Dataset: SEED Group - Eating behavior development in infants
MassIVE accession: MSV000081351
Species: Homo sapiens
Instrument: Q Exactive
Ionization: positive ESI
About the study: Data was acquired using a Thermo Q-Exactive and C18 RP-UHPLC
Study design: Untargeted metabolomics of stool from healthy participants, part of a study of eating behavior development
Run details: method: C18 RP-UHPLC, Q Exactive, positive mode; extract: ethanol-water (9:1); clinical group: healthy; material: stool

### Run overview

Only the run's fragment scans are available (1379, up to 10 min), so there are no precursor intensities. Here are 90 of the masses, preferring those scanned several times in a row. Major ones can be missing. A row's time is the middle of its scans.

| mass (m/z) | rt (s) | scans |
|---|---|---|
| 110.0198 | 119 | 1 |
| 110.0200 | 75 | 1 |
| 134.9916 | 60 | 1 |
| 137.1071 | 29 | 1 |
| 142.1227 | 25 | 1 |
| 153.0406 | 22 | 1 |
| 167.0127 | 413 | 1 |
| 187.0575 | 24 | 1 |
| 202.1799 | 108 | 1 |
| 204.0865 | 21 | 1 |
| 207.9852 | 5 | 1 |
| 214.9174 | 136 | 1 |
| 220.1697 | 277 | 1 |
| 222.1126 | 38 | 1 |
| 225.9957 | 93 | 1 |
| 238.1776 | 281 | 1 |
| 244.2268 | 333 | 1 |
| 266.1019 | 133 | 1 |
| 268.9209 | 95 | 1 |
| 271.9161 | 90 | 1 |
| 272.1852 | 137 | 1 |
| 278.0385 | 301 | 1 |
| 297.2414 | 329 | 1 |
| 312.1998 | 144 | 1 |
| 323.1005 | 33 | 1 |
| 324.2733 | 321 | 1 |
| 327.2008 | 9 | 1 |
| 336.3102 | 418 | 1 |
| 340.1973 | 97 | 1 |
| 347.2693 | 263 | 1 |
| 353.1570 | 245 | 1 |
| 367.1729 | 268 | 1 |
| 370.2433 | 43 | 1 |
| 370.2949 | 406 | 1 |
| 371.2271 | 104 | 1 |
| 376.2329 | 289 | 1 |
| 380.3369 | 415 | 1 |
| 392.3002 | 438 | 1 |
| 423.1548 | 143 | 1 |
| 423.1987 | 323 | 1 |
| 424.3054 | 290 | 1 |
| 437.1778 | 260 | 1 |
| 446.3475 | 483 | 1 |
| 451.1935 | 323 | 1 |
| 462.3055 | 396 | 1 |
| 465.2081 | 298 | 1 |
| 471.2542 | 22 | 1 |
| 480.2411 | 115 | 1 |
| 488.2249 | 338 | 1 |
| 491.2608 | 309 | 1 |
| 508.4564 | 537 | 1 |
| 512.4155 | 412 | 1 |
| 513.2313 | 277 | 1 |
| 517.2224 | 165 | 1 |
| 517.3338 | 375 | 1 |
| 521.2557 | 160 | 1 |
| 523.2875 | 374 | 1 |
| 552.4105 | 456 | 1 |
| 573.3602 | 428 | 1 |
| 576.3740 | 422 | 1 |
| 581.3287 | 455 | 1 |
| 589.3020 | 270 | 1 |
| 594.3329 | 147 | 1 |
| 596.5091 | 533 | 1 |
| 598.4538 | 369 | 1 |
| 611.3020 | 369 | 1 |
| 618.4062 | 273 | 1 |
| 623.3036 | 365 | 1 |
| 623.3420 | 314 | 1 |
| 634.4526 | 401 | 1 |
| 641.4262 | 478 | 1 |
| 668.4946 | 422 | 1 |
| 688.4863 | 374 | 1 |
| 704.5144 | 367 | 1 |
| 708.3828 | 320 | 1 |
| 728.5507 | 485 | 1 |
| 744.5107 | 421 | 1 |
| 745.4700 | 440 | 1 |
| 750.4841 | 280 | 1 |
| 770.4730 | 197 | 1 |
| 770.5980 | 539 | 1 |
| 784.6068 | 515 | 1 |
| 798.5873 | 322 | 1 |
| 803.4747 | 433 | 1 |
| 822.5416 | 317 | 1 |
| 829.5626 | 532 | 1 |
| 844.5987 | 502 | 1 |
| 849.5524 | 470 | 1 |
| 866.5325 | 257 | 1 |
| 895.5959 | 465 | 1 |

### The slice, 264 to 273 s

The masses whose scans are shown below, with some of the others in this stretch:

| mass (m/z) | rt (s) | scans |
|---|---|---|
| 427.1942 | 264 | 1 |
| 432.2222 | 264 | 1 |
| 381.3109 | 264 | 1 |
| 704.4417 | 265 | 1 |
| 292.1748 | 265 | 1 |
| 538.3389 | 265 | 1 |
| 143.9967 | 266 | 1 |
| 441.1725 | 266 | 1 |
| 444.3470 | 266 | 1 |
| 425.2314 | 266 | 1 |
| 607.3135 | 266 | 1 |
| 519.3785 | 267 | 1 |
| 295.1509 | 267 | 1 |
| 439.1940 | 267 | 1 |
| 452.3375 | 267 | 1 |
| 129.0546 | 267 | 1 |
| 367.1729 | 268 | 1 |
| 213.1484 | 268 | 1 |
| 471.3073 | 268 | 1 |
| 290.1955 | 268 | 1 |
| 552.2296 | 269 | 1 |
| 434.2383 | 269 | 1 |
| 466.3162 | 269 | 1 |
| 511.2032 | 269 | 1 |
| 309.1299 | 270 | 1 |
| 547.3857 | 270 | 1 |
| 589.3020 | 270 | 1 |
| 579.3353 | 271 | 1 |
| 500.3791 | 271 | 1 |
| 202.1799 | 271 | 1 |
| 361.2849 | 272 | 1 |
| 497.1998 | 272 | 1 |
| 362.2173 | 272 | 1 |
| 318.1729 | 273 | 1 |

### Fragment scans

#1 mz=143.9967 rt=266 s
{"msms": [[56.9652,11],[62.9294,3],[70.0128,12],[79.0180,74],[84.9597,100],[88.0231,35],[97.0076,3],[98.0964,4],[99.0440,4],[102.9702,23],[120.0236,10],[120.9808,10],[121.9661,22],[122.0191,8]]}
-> Reads as inorganic or metal-containing ion. This scan alone may not settle the call. Confidence 0.78.

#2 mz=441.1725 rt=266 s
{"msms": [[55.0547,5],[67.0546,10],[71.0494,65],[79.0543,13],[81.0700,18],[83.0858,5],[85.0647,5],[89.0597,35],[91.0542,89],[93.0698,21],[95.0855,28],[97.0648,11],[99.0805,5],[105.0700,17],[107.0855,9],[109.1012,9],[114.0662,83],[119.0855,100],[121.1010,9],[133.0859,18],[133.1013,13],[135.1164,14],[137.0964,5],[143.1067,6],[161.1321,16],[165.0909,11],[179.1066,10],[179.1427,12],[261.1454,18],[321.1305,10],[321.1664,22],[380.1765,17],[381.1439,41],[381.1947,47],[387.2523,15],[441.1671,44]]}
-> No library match. Ranked ion formulas (unconfirmed): C17H25N6O8+ 0.08. By mass alone: 161.1321 C12H17+, 143.1067 C8H15O2+, 137.0964 C9H13O+, 135.1164 C10H15+, 121.1010 C9H13+, 119.0855 C9H11+, 114.0662 C4H8N3O+, 109.1012 C8H13+, 107.0855 C8H11+, 105.0700 C8H9+, 99.0805 C6H11O+, 97.0648 C6H9O+, 95.0855 C7H11+, 93.0698 C7H9+, 91.0542 C7H7+, 89.0597 C4H9O2+, 85.0647 C5H9O+, 83.0858 C6H11+, 81.0700 C6H9+, 79.0543 C6H7+, 71.0494 C4H7O+, 67.0546 C5H7+, 55.0547 C4H7+. Commonly read as 91.0542 (benzyl or tropylium), 89.0597 (polyethylene glycol unit), though other structures fit.

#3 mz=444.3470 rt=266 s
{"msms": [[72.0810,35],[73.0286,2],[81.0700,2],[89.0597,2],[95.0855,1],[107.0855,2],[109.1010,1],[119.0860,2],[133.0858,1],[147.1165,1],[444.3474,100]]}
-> Ion formula C28H46NO3+; adduct and structure open. Confidence 0.98.
Peak assignments:
  72.0810 = C4H10N+
  73.0286 = C3H5O2+
  81.0700 = C6H9+
  107.0855 = C8H11+
  119.0860 = C9H11+
  444.3474 = C28H46NO3+ (precursor)

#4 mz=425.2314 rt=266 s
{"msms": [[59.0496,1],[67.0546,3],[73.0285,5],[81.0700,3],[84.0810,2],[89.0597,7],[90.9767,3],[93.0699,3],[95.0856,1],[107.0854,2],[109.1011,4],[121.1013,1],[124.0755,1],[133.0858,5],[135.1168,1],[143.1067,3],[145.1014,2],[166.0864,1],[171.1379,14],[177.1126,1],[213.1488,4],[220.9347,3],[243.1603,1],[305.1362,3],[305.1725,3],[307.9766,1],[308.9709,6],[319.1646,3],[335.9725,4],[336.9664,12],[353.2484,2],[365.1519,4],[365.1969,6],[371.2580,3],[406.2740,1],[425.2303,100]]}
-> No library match. No formula scored well. By mass alone: 171.1379 C10H19O2+, 145.1014 C11H13+, 143.1067 C8H15O2+, 135.1168 C10H15+, 124.0755 C7H10NO+, 121.1013 C9H13+, 109.1011 C8H13+, 107.0854 C8H11+, 95.0856 C7H11+, 93.0699 C7H9+, 89.0597 C4H9O2+, 84.0810 C5H10N+, 81.0700 C6H9+, 73.0285 C3H5O2+, 67.0546 C5H7+, 59.0496 C3H7O+. Commonly read as 89.0597 (polyethylene glycol unit), 84.0810 (lysine or pipecolate immonium), though other structures fit.

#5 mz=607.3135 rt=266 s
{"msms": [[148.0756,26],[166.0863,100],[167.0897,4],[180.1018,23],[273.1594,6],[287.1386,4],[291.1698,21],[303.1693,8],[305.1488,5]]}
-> Ion formula C33H43N4O7+; adduct and structure open. Confidence 0.97. Class: Tetrapyrroles and derivatives.
Peak assignments:
  148.0756 = C9H10NO+
  166.0863 = C9H12NO2+
  180.1018 = C10H14NO2+
  273.1594 = C16H21N2O2+
  287.1386 = C16H19N2O3+
  291.1698 = C16H23N2O3+
  303.1693 = C17H23N2O3+
  305.1488 = C16H21N2O4+

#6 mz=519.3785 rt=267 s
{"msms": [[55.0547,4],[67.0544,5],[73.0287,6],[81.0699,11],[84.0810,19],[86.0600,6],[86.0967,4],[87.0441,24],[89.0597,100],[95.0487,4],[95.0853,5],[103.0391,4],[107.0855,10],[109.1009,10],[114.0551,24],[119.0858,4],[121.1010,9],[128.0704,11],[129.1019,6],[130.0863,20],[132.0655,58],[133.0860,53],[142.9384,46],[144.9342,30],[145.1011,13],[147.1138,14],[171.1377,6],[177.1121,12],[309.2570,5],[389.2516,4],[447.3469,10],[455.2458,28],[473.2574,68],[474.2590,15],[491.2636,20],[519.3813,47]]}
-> Likely formula C30H50N2O5 ([M+H]+, ion C30H51N2O5+). This scan alone may not settle the call. Confidence 0.84.
Peak assignments:
  55.0547 = C4H7+
  67.0544 = C5H7+
  73.0287 = C3H5O2+
  81.0699 = C6H9+
  84.0810 = C5H10N+
  86.0600 = C4H8NO+
  86.0967 = C5H12N+
  87.0441 = C4H7O2+
  95.0487 = C6H7O+
  95.0853 = C7H11+
  107.0855 = C8H11+
  109.1009 = C8H13+
  114.0551 = C5H8NO2+
  119.0858 = C9H11+
  121.1010 = C9H13+
  128.0704 = C6H10NO2+
  129.1019 = C6H13N2O+
  130.0863 = C6H12NO2+
  132.0655 = C5H10NO3+
  145.1011 = C11H13+
  171.1377 = C10H19O2+
  309.2570 = C23H33+
  447.3469 = C28H47O4+ (C2H4N2O lost)
  519.3813 = C30H51N2O5+ (precursor)
Candidates for C30H50N2O5 [M+H]+, with the chance of each:
  CC(CCC(=O)NC(CCCCN)C(=O)O)C1CCC2C3CCC4CC(O)CCC4(C)C3CC(=O)C12C (in silico) 6%
  CC(=CCC(=O)NC(CCCCN)C(=O)O)C1CCC2C3C(O)CC4CC(O)CCC4(C)C3CCC12C (in silico) 3%
  CC(CCC(=O)NC(CCCCN)C(=O)O)C12CCC3C4C(O)CC5CC(O)CCC5(C)C4CCC31C2 3%
  not listed 88%

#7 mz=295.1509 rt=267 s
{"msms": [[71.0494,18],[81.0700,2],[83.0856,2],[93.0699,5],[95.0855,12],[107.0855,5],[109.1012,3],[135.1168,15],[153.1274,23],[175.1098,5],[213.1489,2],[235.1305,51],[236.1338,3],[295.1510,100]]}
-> Likely formula C14H24O5 ([M+Na]+, ion C14H24NaO5+). This scan alone may not settle the call. Confidence 0.84.
Peak assignments:
  71.0494 = C4H7O+
  81.0700 = C6H9+
  83.0856 = C6H11+
  93.0699 = C7H9+
  95.0855 = C7H11+
  107.0855 = C8H11+ (C6H13NaO5 lost)
  109.1012 = C8H13+ (C6H11NaO5 lost)
  135.1168 = C10H15+ (C4H9NaO5 lost)
  153.1274 = C10H17O+ (C4H7NaO4 lost)
  175.1098 = C10H16NaO+ (C4H8O4 lost)
  213.1489 = C12H21O3+ (C2H3NaO2 lost)
  235.1305 = C12H20NaO3+ (C2H4O2 lost)
  295.1510 = C14H24NaO5+ (precursor)

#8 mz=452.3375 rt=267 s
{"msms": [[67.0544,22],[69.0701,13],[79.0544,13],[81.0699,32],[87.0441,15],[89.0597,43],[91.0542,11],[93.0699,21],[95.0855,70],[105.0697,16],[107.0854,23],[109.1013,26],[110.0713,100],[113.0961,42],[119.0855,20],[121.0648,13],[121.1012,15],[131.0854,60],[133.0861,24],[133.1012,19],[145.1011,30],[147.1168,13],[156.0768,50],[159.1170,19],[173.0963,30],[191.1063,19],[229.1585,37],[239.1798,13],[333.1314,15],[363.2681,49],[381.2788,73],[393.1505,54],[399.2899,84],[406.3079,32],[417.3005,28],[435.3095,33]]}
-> Likely formula C26H45NO5 ([M+H]+, ion C26H46NO5+). This scan alone may not settle the call. Confidence 0.79.
Peak assignments:
  67.0544 = C5H7+
  69.0701 = C5H9+
  79.0544 = C6H7+
  81.0699 = C6H9+
  87.0441 = C4H7O2+
  91.0542 = C7H7+
  93.0699 = C7H9+
  95.0855 = C7H11+
  105.0697 = C8H9+
  107.0854 = C8H11+
  109.1013 = C8H13+
  113.0961 = C7H13O+
  119.0855 = C9H11+
  121.0648 = C8H9O+
  121.1012 = C9H13+
  131.0854 = C10H11+
  145.1011 = C11H13+
  147.1168 = C11H15+
  159.1170 = C12H15+
  173.0963 = C12H13O+
  191.1063 = C12H15O2+
  229.1585 = C16H21O+
  239.1798 = C18H23+
  363.2681 = C26H35O+
  381.2788 = C26H37O2+
  399.2899 = C26H39O3+ (2 H2O + NH3 lost)
  406.3079 = C25H42O4+•
  417.3005 = C26H41O4+ (H2O + NH3 lost)
  435.3095 = C26H43O5+ (NH3 lost)

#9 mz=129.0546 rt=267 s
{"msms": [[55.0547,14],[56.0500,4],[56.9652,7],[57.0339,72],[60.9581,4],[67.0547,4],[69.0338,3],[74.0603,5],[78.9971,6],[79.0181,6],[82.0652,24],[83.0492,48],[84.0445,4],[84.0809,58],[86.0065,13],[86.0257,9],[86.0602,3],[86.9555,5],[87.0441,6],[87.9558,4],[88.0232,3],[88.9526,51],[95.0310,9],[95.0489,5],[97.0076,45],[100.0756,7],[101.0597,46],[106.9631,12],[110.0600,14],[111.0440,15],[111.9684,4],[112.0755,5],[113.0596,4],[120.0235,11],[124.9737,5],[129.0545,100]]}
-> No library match. No formula scored well. Losses from the precursor: H2O to 111.0440, CO to 101.0597, CH2O2 to 83.0492, C2H2O3 to 55.0547. By mass alone: 113.0596 C6H9O2+, 111.0440 C6H7O2+, 101.0597 C5H9O2+, 95.0489 C6H7O+, 87.0441 C4H7O2+, 84.0445 C4H6NO+, 83.0492 C5H7O+, 67.0547 C5H7+, 57.0339 C3H5O+, 56.0500 C3H6N+, 55.0547 C4H7+.

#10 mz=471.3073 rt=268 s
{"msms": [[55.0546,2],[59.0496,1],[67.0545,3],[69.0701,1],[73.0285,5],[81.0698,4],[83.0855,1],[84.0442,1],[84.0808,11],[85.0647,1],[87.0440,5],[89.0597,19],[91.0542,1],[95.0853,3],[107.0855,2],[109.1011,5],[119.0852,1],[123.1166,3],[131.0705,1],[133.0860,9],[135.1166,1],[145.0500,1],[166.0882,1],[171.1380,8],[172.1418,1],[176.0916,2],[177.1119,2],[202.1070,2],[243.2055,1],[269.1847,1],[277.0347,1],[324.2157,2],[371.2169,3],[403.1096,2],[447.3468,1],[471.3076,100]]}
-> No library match. Ranked ion formulas (unconfirmed): C24H43N2O7+ 0.12. By mass alone: 171.1380 C10H19O2+, 123.1166 C9H15+, 109.1011 C8H13+, 107.0855 C8H11+, 95.0853 C7H11+, 89.0597 C4H9O2+, 87.0440 C4H7O2+, 85.0647 C5H9O+, 84.0808 C5H10N+, 83.0855 C6H11+, 81.0698 C6H9+, 73.0285 C3H5O2+, 67.0545 C5H7+, 55.0546 C4H7+. Commonly read as 89.0597 (polyethylene glycol unit), 84.0808 (lysine or pipecolate immonium), though other structures fit.

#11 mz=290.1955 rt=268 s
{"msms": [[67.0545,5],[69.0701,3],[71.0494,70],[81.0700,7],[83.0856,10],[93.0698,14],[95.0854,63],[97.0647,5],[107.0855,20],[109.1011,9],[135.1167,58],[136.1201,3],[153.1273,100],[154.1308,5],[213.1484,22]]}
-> Elutes with scan 7, and the two masses fit one molecule, C14H24O5, as [M+Na]+ there and [M+NH4]+ here. So this ion is probably C14H28NO5+.
Peak assignments:
  67.0545 = C5H7+
  71.0494 = C4H7O+
  81.0700 = C6H9+
  83.0856 = C6H11+
  93.0698 = C7H9+
  95.0854 = C7H11+ (C7H17NO5 lost)
  97.0647 = C6H9O+ (C8H19NO4 lost)
  107.0855 = C8H11+
  109.1011 = C8H13+ (C6H15NO5 lost)
  135.1167 = C10H15+
  153.1273 = C10H17O+ (C4H11NO4 lost)
  213.1484 = C12H21O3+ (C2H7NO2 lost)

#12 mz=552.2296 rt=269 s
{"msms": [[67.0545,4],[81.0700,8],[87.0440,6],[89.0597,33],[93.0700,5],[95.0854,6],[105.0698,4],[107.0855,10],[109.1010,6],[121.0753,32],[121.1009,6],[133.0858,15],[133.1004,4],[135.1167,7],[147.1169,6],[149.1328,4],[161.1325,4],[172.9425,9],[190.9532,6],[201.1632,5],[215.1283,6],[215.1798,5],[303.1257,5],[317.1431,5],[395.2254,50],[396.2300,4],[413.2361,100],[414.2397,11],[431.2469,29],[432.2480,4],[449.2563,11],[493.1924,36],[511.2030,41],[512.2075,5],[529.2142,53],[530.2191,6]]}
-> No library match. No formula scored well. By mass alone: 147.1169 C11H15+, 135.1167 C10H15+, 121.1009 C9H13+, 121.0753 C7H9N2+, 109.1010 C8H13+, 107.0855 C8H11+, 95.0854 C7H11+, 89.0597 C4H9O2+, 87.0440 C4H7O2+, 81.0700 C6H9+. Commonly read as 89.0597 (polyethylene glycol unit), though other structures fit.

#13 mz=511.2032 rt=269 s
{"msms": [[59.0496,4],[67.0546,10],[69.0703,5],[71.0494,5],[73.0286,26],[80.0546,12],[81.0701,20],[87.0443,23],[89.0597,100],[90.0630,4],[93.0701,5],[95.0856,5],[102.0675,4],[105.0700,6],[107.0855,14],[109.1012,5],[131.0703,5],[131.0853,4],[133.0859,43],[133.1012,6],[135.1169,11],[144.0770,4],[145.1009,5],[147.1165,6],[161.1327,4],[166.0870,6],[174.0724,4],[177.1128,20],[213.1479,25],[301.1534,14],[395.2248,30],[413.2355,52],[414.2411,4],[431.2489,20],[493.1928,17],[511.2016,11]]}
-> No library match. Ranked ion formulas (unconfirmed): C23H35N4O5S2+ 0.12. Losses from the precursor: H2O to 493.1928. By mass alone: 147.1165 C11H15+, 135.1169 C10H15+, 107.0855 C8H11+, 105.0700 C8H9+, 95.0856 C7H11+, 93.0701 C7H9+, 89.0597 C4H9O2+, 87.0443 C4H7O2+, 81.0701 C6H9+, 73.0286 C3H5O2+, 67.0546 C5H7+. Commonly read as 89.0597 (polyethylene glycol unit), though other structures fit.

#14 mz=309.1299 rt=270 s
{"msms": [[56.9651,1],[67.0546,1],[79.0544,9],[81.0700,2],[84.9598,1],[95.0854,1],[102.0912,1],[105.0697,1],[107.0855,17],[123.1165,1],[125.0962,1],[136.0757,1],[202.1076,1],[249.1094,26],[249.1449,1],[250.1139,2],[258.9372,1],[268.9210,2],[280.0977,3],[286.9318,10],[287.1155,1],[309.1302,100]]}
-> Tentative composition C14H22NaO6+. Confidence 0.56.
Peak assignments:
  79.0544 = C6H7+
  81.0700 = C6H9+
  95.0854 = C7H11+
  107.0855 = C8H11+
  123.1165 = C9H15+ (C5H7NaO6 lost)
  125.0962 = C8H13O+ (C6H9NaO5 lost)
  249.1094 = C12H18NaO4+ (C2H4O2 lost)
  309.1302 = C14H22NaO6+ (precursor)

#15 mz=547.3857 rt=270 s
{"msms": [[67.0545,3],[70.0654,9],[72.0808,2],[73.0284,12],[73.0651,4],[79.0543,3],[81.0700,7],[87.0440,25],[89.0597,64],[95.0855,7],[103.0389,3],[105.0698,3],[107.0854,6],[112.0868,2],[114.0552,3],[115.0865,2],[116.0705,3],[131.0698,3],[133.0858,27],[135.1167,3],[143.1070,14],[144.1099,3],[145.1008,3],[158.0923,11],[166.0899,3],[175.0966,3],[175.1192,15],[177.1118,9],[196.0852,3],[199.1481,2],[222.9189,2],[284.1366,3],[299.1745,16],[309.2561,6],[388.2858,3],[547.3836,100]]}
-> Likely formula C30H50N4O5 ([M+H]+, ion C30H51N4O5+). This scan alone may not settle the call. Confidence 0.76.
Peak assignments:
  67.0545 = C5H7+
  70.0654 = C4H8N+
  73.0284 = C3H5O2+
  73.0651 = C4H9O+
  79.0543 = C6H7+
  81.0700 = C6H9+
  87.0440 = C4H7O2+
  95.0855 = C7H11+
  103.0389 = C4H7O3+
  105.0698 = C8H9+
  107.0854 = C8H11+
  114.0552 = C5H8NO2+
  116.0705 = C5H10NO2+
  131.0698 = C6H11O3+
  135.1167 = C10H15+
  143.1070 = C8H15O2+
  145.1008 = C11H13+
  158.0923 = C6H12N3O2+
  175.0966 = C8H15O4+
  175.1192 = C6H15N4O2+
  299.1745 = C18H23N2O2+
  388.2858 = C24H38NO3+ (C6H13N3O2 lost)
  547.3836 = C30H51N4O5+ (precursor)

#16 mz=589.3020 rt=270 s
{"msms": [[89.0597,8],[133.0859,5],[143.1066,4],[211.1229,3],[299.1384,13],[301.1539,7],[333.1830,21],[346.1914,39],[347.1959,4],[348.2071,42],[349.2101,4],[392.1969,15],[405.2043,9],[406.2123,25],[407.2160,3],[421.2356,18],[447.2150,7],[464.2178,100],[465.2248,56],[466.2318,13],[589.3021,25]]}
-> Likely formula C33H40N4O6 ([M+H]+, ion C33H41N4O6+). Confidence 0.75.
Peak assignments:
  299.1384 = C17H19N2O3+
  301.1539 = C17H21N2O3+
  333.1830 = C21H23N3O+•
  346.1914 = C22H24N3O+
  348.2071 = C22H26N3O+
  392.1969 = C23H26N3O3+ (C10H15NO3 lost)
  406.2123 = C24H28N3O3+ (C9H13NO3 lost)
  464.2178 = C26H30N3O5+ (C7H11NO lost)
  465.2248 = C26H31N3O5+•
  466.2318 = C26H32N3O5+ (C7H9NO lost)
  589.3021 = C33H41N4O6+ (precursor)
Candidates for C33H40N4O6 [M+H]+, with the chance of each:
  CC=C1C(=CC2=NC(=Cc3[nH]c(CC4NC(=O)C(CC)=C4C)c(C)c3CCC(=O)O)C(CCC(=O)O)=C2C)NC(=O)C1C (in silico) 10%
  not listed 90%

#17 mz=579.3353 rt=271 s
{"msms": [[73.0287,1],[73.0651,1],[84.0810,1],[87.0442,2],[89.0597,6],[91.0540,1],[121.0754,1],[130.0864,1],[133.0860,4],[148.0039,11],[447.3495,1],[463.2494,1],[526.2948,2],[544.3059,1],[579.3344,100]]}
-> Ion formula C26H52NaO12+; adduct and structure open. Confidence 0.96. Class: Fatty Acyls. This ion alone may not settle the call.
Peak assignments:
  73.0287 = C3H5O2+
  73.0651 = C4H9O+
  87.0442 = C4H7O2+
  89.0597 = C4H9O2+
  91.0540 = C7H7+
  463.2494 = C20H40NaO10+ (C6H12O2 lost)
  579.3344 = C26H52NaO12+ (precursor)

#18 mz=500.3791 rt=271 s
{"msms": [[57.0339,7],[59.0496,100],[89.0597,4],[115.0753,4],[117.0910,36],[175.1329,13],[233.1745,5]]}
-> [M+NH4]+ of C24H50O9, probably PPG (8), CC(O)COC(C)COC(C)COC(C)COC(C)COC(C)COC(C)COC(C)CO. Confidence 0.72. Class: Organooxygen compounds.
Peak assignments:
  57.0339 = C3H5O+
  59.0496 = C3H7O+
  89.0597 = C4H9O2+ (*COC(C)CO)
  115.0753 = C6H11O2+
  117.0910 = C6H13O2+
  175.1329 = C9H19O3+
  233.1745 = C12H25O4+
Candidates for C24H50O9 [M+NH4]+, with the chance of each:
  PPG (8), CC(O)COC(C)COC(C)COC(C)COC(C)COC(C)COC(C)COC(C)CO 72%
  CC(O)COC(C)COC(C)COC(C)COCC(C)OCC(C)OCC(C)OCC(C)O 6%
  not listed 22%

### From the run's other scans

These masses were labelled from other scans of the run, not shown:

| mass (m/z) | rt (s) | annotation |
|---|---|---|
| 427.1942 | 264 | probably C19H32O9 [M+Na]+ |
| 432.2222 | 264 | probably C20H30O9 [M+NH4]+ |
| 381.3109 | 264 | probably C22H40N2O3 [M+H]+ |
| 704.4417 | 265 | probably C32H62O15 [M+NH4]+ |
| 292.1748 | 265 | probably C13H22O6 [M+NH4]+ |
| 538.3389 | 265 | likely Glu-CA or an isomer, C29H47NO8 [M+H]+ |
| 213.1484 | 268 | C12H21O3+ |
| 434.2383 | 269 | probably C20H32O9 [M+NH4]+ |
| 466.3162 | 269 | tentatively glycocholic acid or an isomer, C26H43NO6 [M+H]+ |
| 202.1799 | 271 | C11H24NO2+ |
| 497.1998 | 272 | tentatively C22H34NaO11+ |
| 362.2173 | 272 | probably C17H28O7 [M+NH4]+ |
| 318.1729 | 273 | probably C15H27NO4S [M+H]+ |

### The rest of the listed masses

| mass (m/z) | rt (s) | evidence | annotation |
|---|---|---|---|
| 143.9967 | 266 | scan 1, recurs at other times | probably an inorganic or metal-containing ion (perhaps background, or a peak's tail) |
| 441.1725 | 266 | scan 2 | unknown |
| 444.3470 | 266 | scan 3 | C28H46NO3+ |
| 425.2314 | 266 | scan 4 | unknown |
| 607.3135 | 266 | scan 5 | C33H43N4O7+ |
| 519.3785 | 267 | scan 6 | probably C30H50N2O5 [M+H]+ |
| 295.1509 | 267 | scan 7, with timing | probably [M+Na]+ of the molecule that gives 290.1955 (C14H24O5) |
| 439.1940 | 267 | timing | probably [M+Na]+ of the molecule that gives 434.2383 (C20H32O9) |
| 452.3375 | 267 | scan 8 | probably C26H45NO5 [M+H]+ |
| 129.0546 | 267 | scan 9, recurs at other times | unknown (perhaps background, or a peak's tail) |
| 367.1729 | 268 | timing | probably [M+Na]+ of the molecule that gives 362.2173 (C17H28O7) |
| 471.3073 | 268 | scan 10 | unknown |
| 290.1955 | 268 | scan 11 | probably C14H24O5 [M+NH4]+ |
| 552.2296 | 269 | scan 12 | unknown |
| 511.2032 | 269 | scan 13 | unknown |
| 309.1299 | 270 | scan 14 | tentatively C14H22NaO6+ |
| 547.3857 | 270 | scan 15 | probably C30H50N4O5 [M+H]+ |
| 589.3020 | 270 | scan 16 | probably C33H40N4O6 [M+H]+ |
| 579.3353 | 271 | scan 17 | probably C26H52NaO12+ |
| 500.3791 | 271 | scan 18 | likely PPG (8), C24H50O9 [M+NH4]+, usually a lab contaminant |
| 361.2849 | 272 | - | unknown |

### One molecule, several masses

- At 268 s, 2 masses probably come from one molecule, C14H24O5: 290.1955 [M+NH4]+ and 295.1509 [M+Na]+.
- At 269 s, 2 masses probably come from one molecule, C20H32O9: 434.2383 [M+NH4]+ and 439.1940 [M+Na]+.
- At 272 s, 2 masses probably come from one molecule, C17H28O7: 362.2173 [M+NH4]+ and 367.1729 [M+Na]+.